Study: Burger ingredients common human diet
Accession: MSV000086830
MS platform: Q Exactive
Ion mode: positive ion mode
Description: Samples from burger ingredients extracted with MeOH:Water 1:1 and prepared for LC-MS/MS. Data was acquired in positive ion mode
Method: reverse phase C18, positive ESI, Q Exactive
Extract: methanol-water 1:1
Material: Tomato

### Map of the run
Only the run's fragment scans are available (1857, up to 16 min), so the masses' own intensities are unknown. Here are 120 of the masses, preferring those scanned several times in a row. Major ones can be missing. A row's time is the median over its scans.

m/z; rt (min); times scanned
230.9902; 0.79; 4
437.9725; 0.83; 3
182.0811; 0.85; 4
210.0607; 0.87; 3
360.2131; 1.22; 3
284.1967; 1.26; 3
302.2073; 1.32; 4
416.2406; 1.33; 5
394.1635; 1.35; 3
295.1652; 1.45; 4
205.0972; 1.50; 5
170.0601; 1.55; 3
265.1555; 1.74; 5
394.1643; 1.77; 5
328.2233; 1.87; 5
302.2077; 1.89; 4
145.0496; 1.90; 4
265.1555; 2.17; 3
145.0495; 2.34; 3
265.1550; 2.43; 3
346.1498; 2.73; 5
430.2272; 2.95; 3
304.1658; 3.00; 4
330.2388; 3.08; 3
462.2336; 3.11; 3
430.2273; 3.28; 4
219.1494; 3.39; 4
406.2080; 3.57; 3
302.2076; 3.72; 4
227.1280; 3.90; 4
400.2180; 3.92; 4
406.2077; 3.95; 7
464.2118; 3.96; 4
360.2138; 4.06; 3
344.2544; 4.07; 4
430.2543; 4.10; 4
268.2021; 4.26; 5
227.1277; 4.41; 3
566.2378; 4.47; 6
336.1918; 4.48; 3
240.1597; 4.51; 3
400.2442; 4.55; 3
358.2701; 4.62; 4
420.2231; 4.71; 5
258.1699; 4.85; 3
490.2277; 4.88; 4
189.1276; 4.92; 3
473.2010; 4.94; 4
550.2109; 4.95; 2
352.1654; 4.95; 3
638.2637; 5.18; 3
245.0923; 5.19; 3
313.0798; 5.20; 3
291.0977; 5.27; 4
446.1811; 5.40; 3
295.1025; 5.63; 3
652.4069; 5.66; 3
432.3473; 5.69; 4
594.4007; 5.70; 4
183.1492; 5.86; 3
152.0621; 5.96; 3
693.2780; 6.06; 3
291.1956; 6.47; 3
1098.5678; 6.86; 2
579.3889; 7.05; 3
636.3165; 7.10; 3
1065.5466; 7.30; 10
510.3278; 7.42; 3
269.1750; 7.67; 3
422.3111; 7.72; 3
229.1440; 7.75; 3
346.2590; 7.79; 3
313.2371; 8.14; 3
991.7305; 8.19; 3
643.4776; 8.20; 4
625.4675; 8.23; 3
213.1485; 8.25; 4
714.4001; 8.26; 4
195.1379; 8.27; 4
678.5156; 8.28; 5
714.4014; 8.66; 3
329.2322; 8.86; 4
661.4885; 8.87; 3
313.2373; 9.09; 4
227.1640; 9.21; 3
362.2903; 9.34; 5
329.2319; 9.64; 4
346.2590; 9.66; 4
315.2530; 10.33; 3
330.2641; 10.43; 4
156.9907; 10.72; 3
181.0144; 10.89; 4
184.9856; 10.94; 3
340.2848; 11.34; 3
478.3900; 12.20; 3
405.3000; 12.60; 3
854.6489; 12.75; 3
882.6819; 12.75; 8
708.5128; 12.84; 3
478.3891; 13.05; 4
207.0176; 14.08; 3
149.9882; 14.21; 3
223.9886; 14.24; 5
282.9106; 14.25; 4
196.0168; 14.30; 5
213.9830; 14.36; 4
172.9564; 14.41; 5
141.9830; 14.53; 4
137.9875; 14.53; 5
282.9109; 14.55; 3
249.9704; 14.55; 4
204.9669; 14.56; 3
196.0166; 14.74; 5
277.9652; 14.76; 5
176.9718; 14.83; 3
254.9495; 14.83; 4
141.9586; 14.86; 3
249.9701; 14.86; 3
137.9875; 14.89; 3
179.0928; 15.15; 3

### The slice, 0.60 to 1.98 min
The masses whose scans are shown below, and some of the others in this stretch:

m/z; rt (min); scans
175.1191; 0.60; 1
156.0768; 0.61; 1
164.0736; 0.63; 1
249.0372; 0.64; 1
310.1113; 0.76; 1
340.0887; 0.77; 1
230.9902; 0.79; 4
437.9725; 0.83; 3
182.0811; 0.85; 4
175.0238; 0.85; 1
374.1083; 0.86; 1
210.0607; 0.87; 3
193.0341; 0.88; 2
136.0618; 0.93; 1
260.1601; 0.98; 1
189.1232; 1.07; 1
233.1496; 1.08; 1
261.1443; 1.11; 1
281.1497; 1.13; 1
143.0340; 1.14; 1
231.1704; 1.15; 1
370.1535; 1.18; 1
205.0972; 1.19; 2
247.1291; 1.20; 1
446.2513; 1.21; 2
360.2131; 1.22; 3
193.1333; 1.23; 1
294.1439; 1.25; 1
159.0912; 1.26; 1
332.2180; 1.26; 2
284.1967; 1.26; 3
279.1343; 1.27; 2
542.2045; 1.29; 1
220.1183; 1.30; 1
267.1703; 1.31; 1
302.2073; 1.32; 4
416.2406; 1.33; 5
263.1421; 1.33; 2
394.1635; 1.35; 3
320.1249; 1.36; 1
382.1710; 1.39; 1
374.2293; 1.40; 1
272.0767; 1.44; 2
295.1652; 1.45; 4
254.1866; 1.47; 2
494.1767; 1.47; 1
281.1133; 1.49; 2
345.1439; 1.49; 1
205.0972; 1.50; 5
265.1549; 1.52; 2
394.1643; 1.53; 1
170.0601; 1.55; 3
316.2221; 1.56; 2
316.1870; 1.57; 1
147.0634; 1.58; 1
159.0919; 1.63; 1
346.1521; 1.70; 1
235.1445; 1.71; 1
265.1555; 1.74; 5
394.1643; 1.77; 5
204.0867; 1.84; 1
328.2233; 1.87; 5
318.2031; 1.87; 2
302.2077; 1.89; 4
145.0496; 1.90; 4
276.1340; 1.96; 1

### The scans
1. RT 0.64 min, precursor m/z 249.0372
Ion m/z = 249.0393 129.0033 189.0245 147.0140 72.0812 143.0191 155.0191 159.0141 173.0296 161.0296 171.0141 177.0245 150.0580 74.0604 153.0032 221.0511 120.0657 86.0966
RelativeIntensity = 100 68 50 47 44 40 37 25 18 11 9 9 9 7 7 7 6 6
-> Small ions: 120.0657 C4H10NO3+, 74.0604 C3H8NO+, 72.0812 C4H10N+.

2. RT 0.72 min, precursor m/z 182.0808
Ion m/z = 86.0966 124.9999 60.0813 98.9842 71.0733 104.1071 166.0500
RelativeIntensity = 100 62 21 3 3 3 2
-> The ion is C9H12NO3+.

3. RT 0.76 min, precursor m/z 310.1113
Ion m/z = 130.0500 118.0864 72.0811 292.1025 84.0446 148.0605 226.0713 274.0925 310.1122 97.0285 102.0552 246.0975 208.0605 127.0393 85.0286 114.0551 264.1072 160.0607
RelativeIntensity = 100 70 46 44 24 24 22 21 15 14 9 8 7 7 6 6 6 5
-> Best ion formula, uncertain: C11H20NO9+.
Peaks:
  310.1122 precursor
  292.1025 C11H18NO8+
  274.0925 C11H16NO7+
  264.1072 C10H18NO7+
  246.0975 C10H16NO6+
  226.0713 C10H12NO5+
  208.0605 C10H10NO4+
  160.0607 C6H10NO4+
  148.0605 C5H10NO4+
  130.0500 C5H8NO3+
  127.0393 C6H7O3+
  118.0864 C5H12NO2+
  114.0551 C5H8NO2+
  102.0552 C4H8NO2+
  97.0285 C5H5O2+
  85.0286 C4H5O2+
  84.0446 C4H6NO+
  72.0811 C4H10N+

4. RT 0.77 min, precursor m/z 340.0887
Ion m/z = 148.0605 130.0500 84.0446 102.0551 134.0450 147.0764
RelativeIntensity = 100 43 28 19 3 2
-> Small ions: 130.0500 C5H8NO3+, 102.0551 C4H8NO2+, 84.0446 C4H6NO+. Commonly read as 84.0446 (glutamate or glutamine fragment), though other structures fit. Tentative formulas, best first: C11H18NO11+ 0.18.

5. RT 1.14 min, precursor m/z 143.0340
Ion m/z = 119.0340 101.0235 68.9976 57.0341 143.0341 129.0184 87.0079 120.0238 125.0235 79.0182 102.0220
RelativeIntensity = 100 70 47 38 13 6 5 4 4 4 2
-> The ion is C6H7O4+.
Peaks:
  143.0341 precursor
  129.0184 C5H5O4+
  101.0235 C4H5O3+
  87.0079 C3H3O3+
  68.9976 C3HO2+
  57.0341 C3H5O+

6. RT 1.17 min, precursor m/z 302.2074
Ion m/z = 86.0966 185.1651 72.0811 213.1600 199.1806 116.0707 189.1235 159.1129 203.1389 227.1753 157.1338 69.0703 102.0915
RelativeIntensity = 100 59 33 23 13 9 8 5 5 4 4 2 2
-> Tentatively Ile-Val-Ala, CCC(C)C(N)C(=O)NC(C(=O)NC(C)C(=O)O)C(C)C or a related isomer (C14H27N3O4, [M+H]+).
Peaks:
  227.1753 C12H23N2O2+
  213.1600 C11H21N2O2+
  203.1389 C9H19N2O3+
  199.1806 C11H23N2O+
  189.1235 C8H17N2O3+
  185.1651 C10H21N2O+
  159.1129 C7H15N2O2+
  116.0707 C5H10NO2+
  86.0966 C5H12N+
  72.0811 C4H10N+
Candidates for C14H27N3O4 [M+H]+, with the chance of each:
  Ile-Val-Ala, CCC(C)C(N)C(=O)NC(C(=O)NC(C)C(=O)O)C(C)C, p=0.24
  Val-Ile-Ala, CCC(C)C(NC(=O)C(N)C(C)C)C(=O)NC(C)C(=O)O, p=0.04
  Leu-Val-Ala, CC(C)CC(N)C(=O)NC(C(=O)NC(C)C(=O)O)C(C)C, p=0.03
  other, p=0.69

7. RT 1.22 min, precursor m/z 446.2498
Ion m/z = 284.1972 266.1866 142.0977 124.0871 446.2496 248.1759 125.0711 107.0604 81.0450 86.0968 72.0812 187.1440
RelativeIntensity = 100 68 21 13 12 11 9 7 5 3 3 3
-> Ion C20H36N3O8+, likely [M+H]+ of C20H35N3O8; structure open.
Peaks:
  446.2496 precursor
  284.1972 C14H26N3O3+
  266.1866 C14H24N3O2+
  248.1759 C14H22N3O+
  142.0977 C6H12N3O+
  125.0711 C6H9N2O+
  124.0871 C6H10N3+
  107.0604 C6H7N2+
  81.0450 C4H5N2+

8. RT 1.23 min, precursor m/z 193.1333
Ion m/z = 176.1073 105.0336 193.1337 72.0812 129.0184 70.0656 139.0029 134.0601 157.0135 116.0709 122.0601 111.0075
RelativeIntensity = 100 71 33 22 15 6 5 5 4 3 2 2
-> [M+H]+ of C11H16N2O, probably Aminobutyl benzamide, NCCCCNC(=O)c1ccccc1.
Peaks:
  193.1337 precursor
  176.1073 C11H14NO+
  134.0601 C8H8NO+ from *CNC(=O)c1ccccc1
  105.0336 C7H5O+ benzoyl
  72.0812 C4H10N+ from *CCCCN
  70.0656 C4H8N+
Candidates for C11H16N2O [M+H]+, with the chance of each:
  Aminobutyl benzamide, NCCCCNC(=O)c1ccccc1, p=0.75
  other, p=0.25

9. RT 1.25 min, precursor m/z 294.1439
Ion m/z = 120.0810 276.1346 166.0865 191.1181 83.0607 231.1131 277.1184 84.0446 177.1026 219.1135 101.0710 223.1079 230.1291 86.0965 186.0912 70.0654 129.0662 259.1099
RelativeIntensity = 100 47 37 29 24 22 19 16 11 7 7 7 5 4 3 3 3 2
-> Tentatively Gln-Phe, NC(=O)CCC(N)C(=O)NC(Cc1ccccc1)C(=O)O or a related isomer (C14H19N3O4, [M+H]+). Class: Carboxylic acids and derivatives.
Peaks:
  277.1184 C14H17N2O4+
  276.1346 C14H18N3O3+
  231.1131 C13H15N2O2+
  230.1291 C13H16N3O+
  223.1079 C11H15N2O3+
  219.1135 C12H15N2O2+
  191.1181 C11H15N2O+
  177.1026 C10H13N2O+
  166.0865 C9H12NO2+
  120.0810 C8H10N+
  101.0710 C4H9N2O+
  86.0965 C5H12N+
  84.0446 C4H6NO+
  83.0607 C4H7N2+

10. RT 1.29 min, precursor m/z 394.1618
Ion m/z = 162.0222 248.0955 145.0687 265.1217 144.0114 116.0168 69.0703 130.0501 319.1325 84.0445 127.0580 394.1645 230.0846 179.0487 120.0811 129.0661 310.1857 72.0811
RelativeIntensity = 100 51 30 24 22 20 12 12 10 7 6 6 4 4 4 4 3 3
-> Tentatively NC(CCC(=O)NC(CSCCCCCO)C(=O)NCC(=O)O)C(=O)O or a related isomer (C15H27N3O7S, [M+H]+). Class: Carboxylic acids and derivatives.
Peaks:
  394.1645 precursor
  319.1325 C13H23N2O5S+
  265.1217 C10H21N2O4S+
  248.0955 C10H18NO4S+
  230.0846 C10H16NO3S+
  162.0222 C5H8NO3S+
  145.0687 C7H13OS+
  144.0114 C5H6NO2S+
  130.0501 C5H8NO3+
  127.0580 C7H11S+
  116.0168 C4H6NOS+
  84.0445 C4H6NO+
  69.0703 C5H9+
Candidates for C15H27N3O7S [M+H]+, with the chance of each:
  NC(CCC(=O)NC(CSCCCCCO)C(=O)NCC(=O)O)C(=O)O, p=0.16
  CC(C)(CCO)SCC(NC(=O)CCC(N)C(=O)O)C(=O)NCC(=O)O, p=0.08
  CCCC(O)CSCC(NC(=O)CCC(N)C(=O)O)C(=O)NCC(=O)O, p=0.04
  other, p=0.72

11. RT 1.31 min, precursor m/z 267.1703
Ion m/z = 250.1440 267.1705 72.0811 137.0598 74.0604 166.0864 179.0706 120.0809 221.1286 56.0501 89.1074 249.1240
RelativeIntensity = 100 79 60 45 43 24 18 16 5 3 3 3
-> Tentatively COc1cc(CCC(=O)NCCCCN)ccc1O (C14H22N2O3, [M+H]+). Class: Phenols.
Peaks:
  267.1705 precursor
  250.1440 C14H20NO3+
  221.1286 C12H17N2O2+
  179.0706 C10H11O3+
  166.0864 C9H12NO2+
  137.0598 C8H9O2+
  120.0809 C8H10N+
  74.0604 C3H8NO+
  72.0811 C4H10N+
Candidates for C14H22N2O3 [M+H]+, with the chance of each:
  COc1cc(CCC(=O)NCCCCN)ccc1O, p=0.53
  COc1ccc(CCC(=O)NCCCCN)cc1O (in silico), p=0.03
  other, p=0.44

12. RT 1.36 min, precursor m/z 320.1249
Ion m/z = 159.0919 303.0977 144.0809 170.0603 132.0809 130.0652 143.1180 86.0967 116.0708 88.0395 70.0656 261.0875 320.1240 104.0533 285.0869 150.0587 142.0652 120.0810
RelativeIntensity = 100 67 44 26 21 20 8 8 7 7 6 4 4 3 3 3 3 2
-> [M+H]+ of C15H17N3O5; probably Tryptophyl-Aspartate, NC(Cc1c[nH]c2ccccc12)C(=O)NC(CC(=O)O)C(=O)O or a near isomer. Class: Carboxylic acids and derivatives.
Peaks:
  320.1240 precursor
  303.0977 C15H15N2O5+
  261.0875 C13H13N2O4+
  170.0603 C11H8NO+
  159.0919 C10H11N2+
  144.0809 C10H10N+
  132.0809 C9H10N+
  130.0652 C9H8N+
  116.0708 C5H10NO2+
  88.0395 C3H6NO2+
  86.0967 C5H12N+
  70.0656 C4H8N+

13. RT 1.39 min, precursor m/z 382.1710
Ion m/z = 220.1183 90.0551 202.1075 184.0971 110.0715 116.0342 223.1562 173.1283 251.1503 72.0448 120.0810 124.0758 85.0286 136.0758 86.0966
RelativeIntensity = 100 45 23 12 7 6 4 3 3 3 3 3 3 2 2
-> Tentatively CC(C)(COC1OC(CO)C(O)C(O)C1O)C(O)C(=O)NCCC(=O)O or a related isomer (C15H27NO10, [M+H]+). Class: Fatty Acyls.
Peaks:
  220.1183 C9H18NO5+
  202.1075 C9H16NO4+
  184.0971 C9H14NO3+
  116.0342 C4H6NO3+
  90.0551 C3H8NO2+
Candidates for C15H27NO10 [M+H]+, with the chance of each:
  CC(C)(COC1OC(CO)C(O)C(O)C1O)C(O)C(=O)NCCC(=O)O, p=0.23
  other, p=0.77

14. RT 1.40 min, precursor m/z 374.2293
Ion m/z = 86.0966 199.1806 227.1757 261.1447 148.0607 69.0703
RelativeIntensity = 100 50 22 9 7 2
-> Tentatively Ile-Ile-Glu, CCC(C)C(N)C(=O)NC(C(=O)NC(CCC(=O)O)C(=O)O)C(C)CC or a related isomer (C17H31N3O6, [M+H]+).
Peaks:
  261.1447 C11H21N2O5+
  227.1757 C12H23N2O2+
  199.1806 C11H23N2O+
  148.0607 C5H10NO4+
  86.0966 C5H12N+
Candidates for C17H31N3O6 [M+H]+, with the chance of each:
  Ile-Ile-Glu, CCC(C)C(N)C(=O)NC(C(=O)NC(CCC(=O)O)C(=O)O)C(C)CC, p=0.17
  Leu-Leu-Glu, CC(C)CC(N)C(=O)NC(CC(C)C)C(=O)NC(CCC(=O)O)C(=O)O, p=0.10
  Ile-Leu-Glu, CCC(C)C(N)C(=O)NC(CC(C)C)C(=O)NC(CCC(=O)O)C(=O)O, p=0.07
  Leu-Ile-Glu, CCC(C)C(NC(=O)C(N)CC(C)C)C(=O)NC(CCC(=O)O)C(=O)O, p=0.05
  other, p=0.61

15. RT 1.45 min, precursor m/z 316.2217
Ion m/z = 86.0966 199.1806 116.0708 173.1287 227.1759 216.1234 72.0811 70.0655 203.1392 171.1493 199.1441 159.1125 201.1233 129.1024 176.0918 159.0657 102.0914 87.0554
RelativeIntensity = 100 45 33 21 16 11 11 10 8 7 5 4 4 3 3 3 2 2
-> Best ion formula, uncertain: C15H30N3O4+. A better scan would help confirm this.
Peaks:
  227.1759 C12H23N2O2+
  216.1234 C10H18NO4+
  203.1392 C9H19N2O3+
  199.1806 C11H23N2O+
  199.1441 C10H19N2O2+
  173.1287 C8H17N2O2+
  171.1493 C9H19N2O+
  116.0708 C5H10NO2+
  86.0966 C5H12N+
  72.0811 C4H10N+
  70.0655 C4H8N+

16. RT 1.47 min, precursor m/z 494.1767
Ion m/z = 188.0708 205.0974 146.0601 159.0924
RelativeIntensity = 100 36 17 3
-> Tentative formulas, best first: C22H28N3O10+ 0.55. Top candidate: [M+H]+ of C22H27N3O10. Assuming C22H28N3O10+: fragments: 205.0974 C11H13N2O2+, 188.0708 C11H10NO2+, 146.0601 C9H8NO+.

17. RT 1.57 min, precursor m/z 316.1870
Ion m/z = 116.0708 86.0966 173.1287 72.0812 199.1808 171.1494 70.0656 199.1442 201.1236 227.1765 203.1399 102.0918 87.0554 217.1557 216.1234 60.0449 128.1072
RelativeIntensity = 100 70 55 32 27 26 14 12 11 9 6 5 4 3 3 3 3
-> Ion C14H26N3O5+, likely [M+H]+ of C14H25N3O5; structure open. Class: Carboxylic acids and derivatives.
Peaks:
  227.1765 C12H23N2O2+
  203.1399 C9H19N2O3+
  201.1236 C9H17N2O3+
  199.1808 C11H23N2O+
  199.1442 C10H19N2O2+
  173.1287 C8H17N2O2+
  171.1494 C9H19N2O+
  116.0708 C5H10NO2+
  102.0918 C5H12NO+
  87.0554 C3H7N2O+
  86.0966 C5H12N+
  72.0812 C4H10N+
  70.0656 C4H8N+
Candidates for C14H25N3O5 [M+H]+, with the chance of each:
  Ser-Ile-Pro, CCC(C)C(NC(=O)C(N)CO)C(=O)N1CCCC1C(=O)O, p=0.17
  Ser-Leu-Pro, CC(C)CC(NC(=O)C(N)CO)C(=O)N1CCCC1C(=O)O, p=0.05
  Ile-Ser-Pro, CCC(C)C(N)C(=O)NC(CO)C(=O)N1CCCC1C(=O)O, p=0.05
  other, p=0.73

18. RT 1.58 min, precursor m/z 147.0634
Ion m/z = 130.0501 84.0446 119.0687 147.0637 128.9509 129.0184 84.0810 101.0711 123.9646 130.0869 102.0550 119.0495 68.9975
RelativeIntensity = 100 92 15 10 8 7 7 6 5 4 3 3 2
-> Best ion formula, uncertain: C9H8NO+. The selected precursor is its M+1 isotope peak.

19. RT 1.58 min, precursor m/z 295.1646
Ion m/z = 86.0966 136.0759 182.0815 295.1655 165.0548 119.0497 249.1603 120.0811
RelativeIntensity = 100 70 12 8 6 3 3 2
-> Level 2: Ile-Tyr | C15H22N2O4 | [M+H]+ | CCC(C)C(N)C(=O)NC(Cc1ccc(O)cc1)C(=O)O No standard was run, so an isomer is possible. (Carboxylic acids and derivatives).
Peaks:
  295.1655 precursor
  182.0815 C9H12NO3+
  165.0548 C9H9O3+
  136.0759 C8H10NO+
  120.0811 C8H10N+
  119.0497 C8H7O+
  86.0966 C5H12N+

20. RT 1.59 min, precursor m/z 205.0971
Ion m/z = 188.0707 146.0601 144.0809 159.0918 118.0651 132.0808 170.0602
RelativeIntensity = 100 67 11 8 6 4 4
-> C11H12N2O2, seen as [M+H]+. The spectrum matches Tryptophan, NC(Cc1c[nH]c2ccccc12)C(=O)O (MSI level 2). Ambiguous: O=C(O)CNCc1c[nH]c2ccccc12 fits too.
Peaks:
  188.0707 C11H10NO2+
  170.0602 C11H8NO+
  159.0918 C10H11N2+
  146.0601 C9H8NO+
  144.0809 C10H10N+
  132.0808 C9H10N+
  118.0651 C8H8N+

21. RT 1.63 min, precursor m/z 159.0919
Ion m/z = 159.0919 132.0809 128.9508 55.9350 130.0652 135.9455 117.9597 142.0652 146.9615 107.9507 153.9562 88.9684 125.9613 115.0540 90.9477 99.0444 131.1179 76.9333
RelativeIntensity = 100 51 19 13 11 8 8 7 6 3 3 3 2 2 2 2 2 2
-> The ion is C10H11N2+. A better scan would help confirm this.
Peaks:
  159.0919 precursor
  142.0652 C10H8N+
  132.0809 C9H10N+
  130.0652 C9H8N+
  115.0540 C9H7+

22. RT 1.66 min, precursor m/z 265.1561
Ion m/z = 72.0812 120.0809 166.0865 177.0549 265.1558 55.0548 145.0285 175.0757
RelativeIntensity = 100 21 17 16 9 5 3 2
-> [M+H]+ of C14H20N2O3: Feruloylputrescine, COc1cc(C=CC(=O)NCCCCN)ccc1O.
Peaks:
  265.1558 precursor
  177.0549 C10H9O3+ feruloyl acylium
  166.0865 C9H12NO2+
  120.0809 C8H10N+
  72.0812 C4H10N+ from *CCCCN
  55.0548 C4H7+
Candidates for C14H20N2O3 [M+H]+, with the chance of each:
  Feruloylputrescine, COc1cc(C=CC(=O)NCCCCN)ccc1O, p=0.90
  other, p=0.10

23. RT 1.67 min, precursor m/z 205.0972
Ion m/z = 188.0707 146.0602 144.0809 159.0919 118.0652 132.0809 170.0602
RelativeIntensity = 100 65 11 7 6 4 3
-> Neutral formula C11H12N2O2 ([M+H]+); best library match Tryptophan, SMILES c1[nH]c2ccccc2c1CC(N)C(=O)O. Ambiguous: O=C(O)CNCc1c[nH]c2ccccc12 fits too. Belongs to Organoheterocyclic compounds / Indoles and derivatives.
Peaks:
  188.0707 C11H10NO2+
  170.0602 C11H8NO+
  159.0919 C10H11N2+
  146.0602 C9H8NO+
  144.0809 C10H10N+
  132.0809 C9H10N+
  118.0652 C8H8N+

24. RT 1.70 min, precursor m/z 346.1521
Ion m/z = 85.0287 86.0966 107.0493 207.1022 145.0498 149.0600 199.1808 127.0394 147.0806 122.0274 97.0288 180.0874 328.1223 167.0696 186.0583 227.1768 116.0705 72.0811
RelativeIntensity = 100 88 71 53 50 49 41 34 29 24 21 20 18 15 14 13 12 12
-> Small ions: 145.0498 C6H9O4+, 127.0394 C6H7O3+, 116.0705 C5H10NO2+, 107.0493 C7H7O+, 97.0288 C5H5O2+, 86.0966 C5H12N+, 85.0287 C4H5O2+, 72.0811 C4H10N+. Commonly read as 86.0966 (leucine or isoleucine immonium), though other structures fit.

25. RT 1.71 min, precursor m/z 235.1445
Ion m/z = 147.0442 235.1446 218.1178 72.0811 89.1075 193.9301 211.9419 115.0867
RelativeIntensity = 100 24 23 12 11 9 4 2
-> [M+H]+ of C13H18N2O2, probably Coumaroyl putrescin, NCCCCNC(=O)C=Cc1ccc(O)cc1. Class: Cinnamic acids and derivatives.
Peaks:
  235.1446 precursor
  218.1178 C13H16NO2+
  147.0442 C9H7O2+ coumaroyl acylium
  89.1075 C4H13N2+ from *NCCCCN
  72.0811 C4H10N+ from *CCCCN
Candidates for C13H18N2O2 [M+H]+, with the chance of each:
  Coumaroyl putrescin, NCCCCNC(=O)C=Cc1ccc(O)cc1, p=0.89
  other, p=0.11

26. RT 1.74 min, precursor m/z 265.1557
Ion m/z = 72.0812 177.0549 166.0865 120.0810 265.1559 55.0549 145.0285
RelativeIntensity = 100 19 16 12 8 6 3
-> [M+H]+ of C14H20N2O3: Feruloylputrescine, COc1cc(C=CC(=O)NCCCCN)ccc1O. Class: Cinnamic acids and derivatives.
Peaks:
  265.1559 precursor
  177.0549 C10H9O3+ feruloyl acylium
  166.0865 C9H12NO2+
  120.0810 C8H10N+
  72.0812 C4H10N+ from *CCCCN
  55.0549 C4H7+
Candidates for C14H20N2O3 [M+H]+, with the chance of each:
  Feruloylputrescine, COc1cc(C=CC(=O)NCCCCN)ccc1O, p=0.91
  other, p=0.09

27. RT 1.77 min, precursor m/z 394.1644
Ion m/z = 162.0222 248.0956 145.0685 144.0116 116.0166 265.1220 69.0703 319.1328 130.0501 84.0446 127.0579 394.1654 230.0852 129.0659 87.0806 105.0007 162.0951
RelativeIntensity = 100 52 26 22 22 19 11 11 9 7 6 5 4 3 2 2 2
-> Ion C15H28N3O7S+, likely [M+H]+ of C15H27N3O7S; structure open. Class: Carboxylic acids and derivatives.
Peaks:
  394.1654 precursor
  319.1328 C13H23N2O5S+
  265.1220 C10H21N2O4S+
  248.0956 C10H18NO4S+
  230.0852 C10H16NO3S+
  162.0222 C5H8NO3S+
  145.0685 C7H13OS+
  144.0116 C5H6NO2S+
  130.0501 C5H8NO3+
  127.0579 C7H11S+
  116.0166 C4H6NOS+
  84.0446 C4H6NO+
  69.0703 C5H9+
Candidates for C15H27N3O7S [M+H]+, with the chance of each:
  NC(CCC(=O)NC(CSCCCCCO)C(=O)NCC(=O)O)C(=O)O, p=0.09
  CC(C)(CCO)SCC(NC(=O)CCC(N)C(=O)O)C(=O)NCC(=O)O, p=0.09
  CCCC(O)CSCC(NC(=O)CCC(N)C(=O)O)C(=O)NCC(=O)O, p=0.05
  other, p=0.77

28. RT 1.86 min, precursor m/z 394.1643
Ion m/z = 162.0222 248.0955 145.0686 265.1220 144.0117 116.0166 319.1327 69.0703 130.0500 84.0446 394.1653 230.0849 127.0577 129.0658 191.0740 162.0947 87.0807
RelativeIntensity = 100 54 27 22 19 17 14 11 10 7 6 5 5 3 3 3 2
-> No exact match. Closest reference: S-hexyl-glutathione, CCCCCCSCC(NC(=O)CCC(N)C(=O)O)C(=O)NCC(=O)O ([M+H]+ 392.1850), shifted by +1.9793 (+O -CH2). Likely C15H27N3O7S, observed as [M+H]+. The scaffold is a hypothesis.
Peaks:
  394.1653 precursor
  319.1327 C13H23N2O5S+
  265.1220 C10H21N2O4S+
  248.0955 C10H18NO4S+
  191.0740 C8H15O3S+
  162.0947 C7H16NOS+
  162.0222 C5H8NO3S+
  145.0686 C7H13OS+
  144.0117 C5H6NO2S+
  130.0500 C5H8NO3+
  129.0658 C5H9N2O2+
  116.0166 C4H6NOS+
  87.0807 C5H11O+
  84.0446 C4H6NO+
  69.0703 C5H9+

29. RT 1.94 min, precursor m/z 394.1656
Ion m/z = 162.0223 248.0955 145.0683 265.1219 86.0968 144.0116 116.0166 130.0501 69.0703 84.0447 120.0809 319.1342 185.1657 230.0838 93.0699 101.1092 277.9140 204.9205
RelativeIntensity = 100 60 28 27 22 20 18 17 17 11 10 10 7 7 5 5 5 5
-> Ion C15H28N3O7S+, likely [M+H]+ of C15H27N3O7S; structure open. Class: Carboxylic acids and derivatives.
Peaks:
  265.1219 C10H21N2O4S+
  248.0955 C10H18NO4S+
  185.1657 C10H21N2O+
  162.0223 C5H8NO3S+
  145.0683 C7H13OS+
  144.0116 C5H6NO2S+
  130.0501 C5H8NO3+
  120.0809 C8H10N+
  116.0166 C4H6NOS+
  93.0699 C7H9+
  86.0968 C5H12N+
  84.0447 C4H6NO+
  69.0703 C5H9+
Candidates for C15H27N3O7S [M+H]+, with the chance of each:
  NC(CCC(=O)NC(CSCCCCCO)C(=O)NCC(=O)O)C(=O)O, p=0.28
  CCCC(O)CSCC(NC(=O)CCC(N)C(=O)O)C(=O)NCC(=O)O, p=0.06
  CC(C)(CCO)SCC(NC(=O)CCC(N)C(=O)O)C(=O)NCC(=O)O, p=0.04
  other, p=0.62

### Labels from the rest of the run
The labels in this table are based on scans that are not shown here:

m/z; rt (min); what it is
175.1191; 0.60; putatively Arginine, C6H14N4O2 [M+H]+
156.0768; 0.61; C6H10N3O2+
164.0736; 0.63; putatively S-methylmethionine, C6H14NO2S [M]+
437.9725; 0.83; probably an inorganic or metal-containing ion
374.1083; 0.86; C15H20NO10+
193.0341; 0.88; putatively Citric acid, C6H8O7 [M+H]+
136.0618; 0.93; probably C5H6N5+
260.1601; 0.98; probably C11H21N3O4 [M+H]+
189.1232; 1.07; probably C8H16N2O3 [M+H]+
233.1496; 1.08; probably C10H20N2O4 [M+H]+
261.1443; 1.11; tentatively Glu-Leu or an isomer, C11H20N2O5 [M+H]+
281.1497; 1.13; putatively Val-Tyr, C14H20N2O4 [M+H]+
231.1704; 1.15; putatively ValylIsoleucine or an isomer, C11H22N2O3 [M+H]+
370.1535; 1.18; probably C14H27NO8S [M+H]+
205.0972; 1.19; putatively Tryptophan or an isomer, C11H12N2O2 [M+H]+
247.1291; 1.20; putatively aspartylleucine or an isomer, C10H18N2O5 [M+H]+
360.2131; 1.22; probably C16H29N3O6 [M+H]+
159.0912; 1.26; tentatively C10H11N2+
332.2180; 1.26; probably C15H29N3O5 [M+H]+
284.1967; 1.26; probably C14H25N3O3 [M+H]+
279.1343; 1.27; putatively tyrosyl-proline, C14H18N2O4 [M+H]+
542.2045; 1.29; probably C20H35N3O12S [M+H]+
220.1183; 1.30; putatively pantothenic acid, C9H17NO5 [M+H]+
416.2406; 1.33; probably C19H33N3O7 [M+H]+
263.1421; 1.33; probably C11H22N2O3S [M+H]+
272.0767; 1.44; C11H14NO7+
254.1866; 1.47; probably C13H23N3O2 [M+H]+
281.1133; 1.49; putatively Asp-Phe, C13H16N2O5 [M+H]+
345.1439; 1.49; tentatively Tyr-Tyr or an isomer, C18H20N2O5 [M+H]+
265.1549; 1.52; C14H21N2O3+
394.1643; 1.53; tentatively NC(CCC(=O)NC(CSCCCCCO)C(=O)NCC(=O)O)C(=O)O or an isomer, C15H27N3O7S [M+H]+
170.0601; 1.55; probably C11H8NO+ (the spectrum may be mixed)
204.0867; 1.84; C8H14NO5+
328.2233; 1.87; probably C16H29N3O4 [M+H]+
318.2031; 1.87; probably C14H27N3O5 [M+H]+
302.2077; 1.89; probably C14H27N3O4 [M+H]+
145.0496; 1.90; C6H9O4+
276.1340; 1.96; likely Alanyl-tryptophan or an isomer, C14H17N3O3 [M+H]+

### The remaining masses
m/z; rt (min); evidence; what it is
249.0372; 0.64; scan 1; unknown
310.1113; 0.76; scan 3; tentatively C11H20NO9+
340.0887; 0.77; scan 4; unknown
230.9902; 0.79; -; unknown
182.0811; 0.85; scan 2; probably C9H12NO3+
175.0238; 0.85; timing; probably [M+H-H2O]+ of the molecule that gives 193.0341 (putatively Citric acid)
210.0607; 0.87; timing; probably [M+NH4]+ of the molecule that gives 193.0341 (putatively Citric acid)
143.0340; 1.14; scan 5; C6H7O4+
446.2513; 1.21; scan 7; probably C20H35N3O8 [M+H]+
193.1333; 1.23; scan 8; likely Aminobutyl benzamide, C11H16N2O [M+H]+
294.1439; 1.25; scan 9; tentatively Gln-Phe or an isomer, C14H19N3O4 [M+H]+
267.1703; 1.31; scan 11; tentatively COc1cc(CCC(=O)NCCCCN)ccc1O, C14H22N2O3 [M+H]+
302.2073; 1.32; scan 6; tentatively Ile-Val-Ala or an isomer, C14H27N3O4 [M+H]+
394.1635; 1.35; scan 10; tentatively NC(CCC(=O)NC(CSCCCCCO)C(=O)NCC(=O)O)C(=O)O or an isomer, C15H27N3O7S [M+H]+
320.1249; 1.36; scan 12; likely Tryptophyl-Aspartate or an isomer, C15H17N3O5 [M+H]+
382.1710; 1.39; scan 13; tentatively CC(C)(COC1OC(CO)C(O)C(O)C1O)C(O)C(=O)NCCC(=O)O or an isomer, C15H27NO10 [M+H]+
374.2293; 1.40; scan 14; tentatively Ile-Ile-Glu or an isomer, C17H31N3O6 [M+H]+
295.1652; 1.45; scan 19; putatively Ile-Tyr or an isomer, C15H22N2O4 [M+H]+
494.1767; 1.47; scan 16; unknown
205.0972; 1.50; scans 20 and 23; putatively Tryptophan or an isomer, C11H12N2O2 [M+H]+
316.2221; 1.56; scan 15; tentatively C15H30N3O4+
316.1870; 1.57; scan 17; probably C14H25N3O5 [M+H]+
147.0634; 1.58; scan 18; perhaps an isotope peak of C9H8NO+
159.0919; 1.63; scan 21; probably C10H11N2+
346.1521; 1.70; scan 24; unknown
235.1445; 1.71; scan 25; likely Coumaroyl putrescin, C13H18N2O2 [M+H]+
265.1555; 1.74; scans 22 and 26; Feruloylputrescine, C14H20N2O3 [M+H]+
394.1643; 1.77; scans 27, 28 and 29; probably C15H27N3O7S [M+H]+

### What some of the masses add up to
- At 0.88 min, 3 masses probably come from one molecule, putatively Citric acid (C6H8O7): 193.0341 [M+H]+, 210.0607 [M+NH4]+ and 175.0238 [M+H-H2O]+.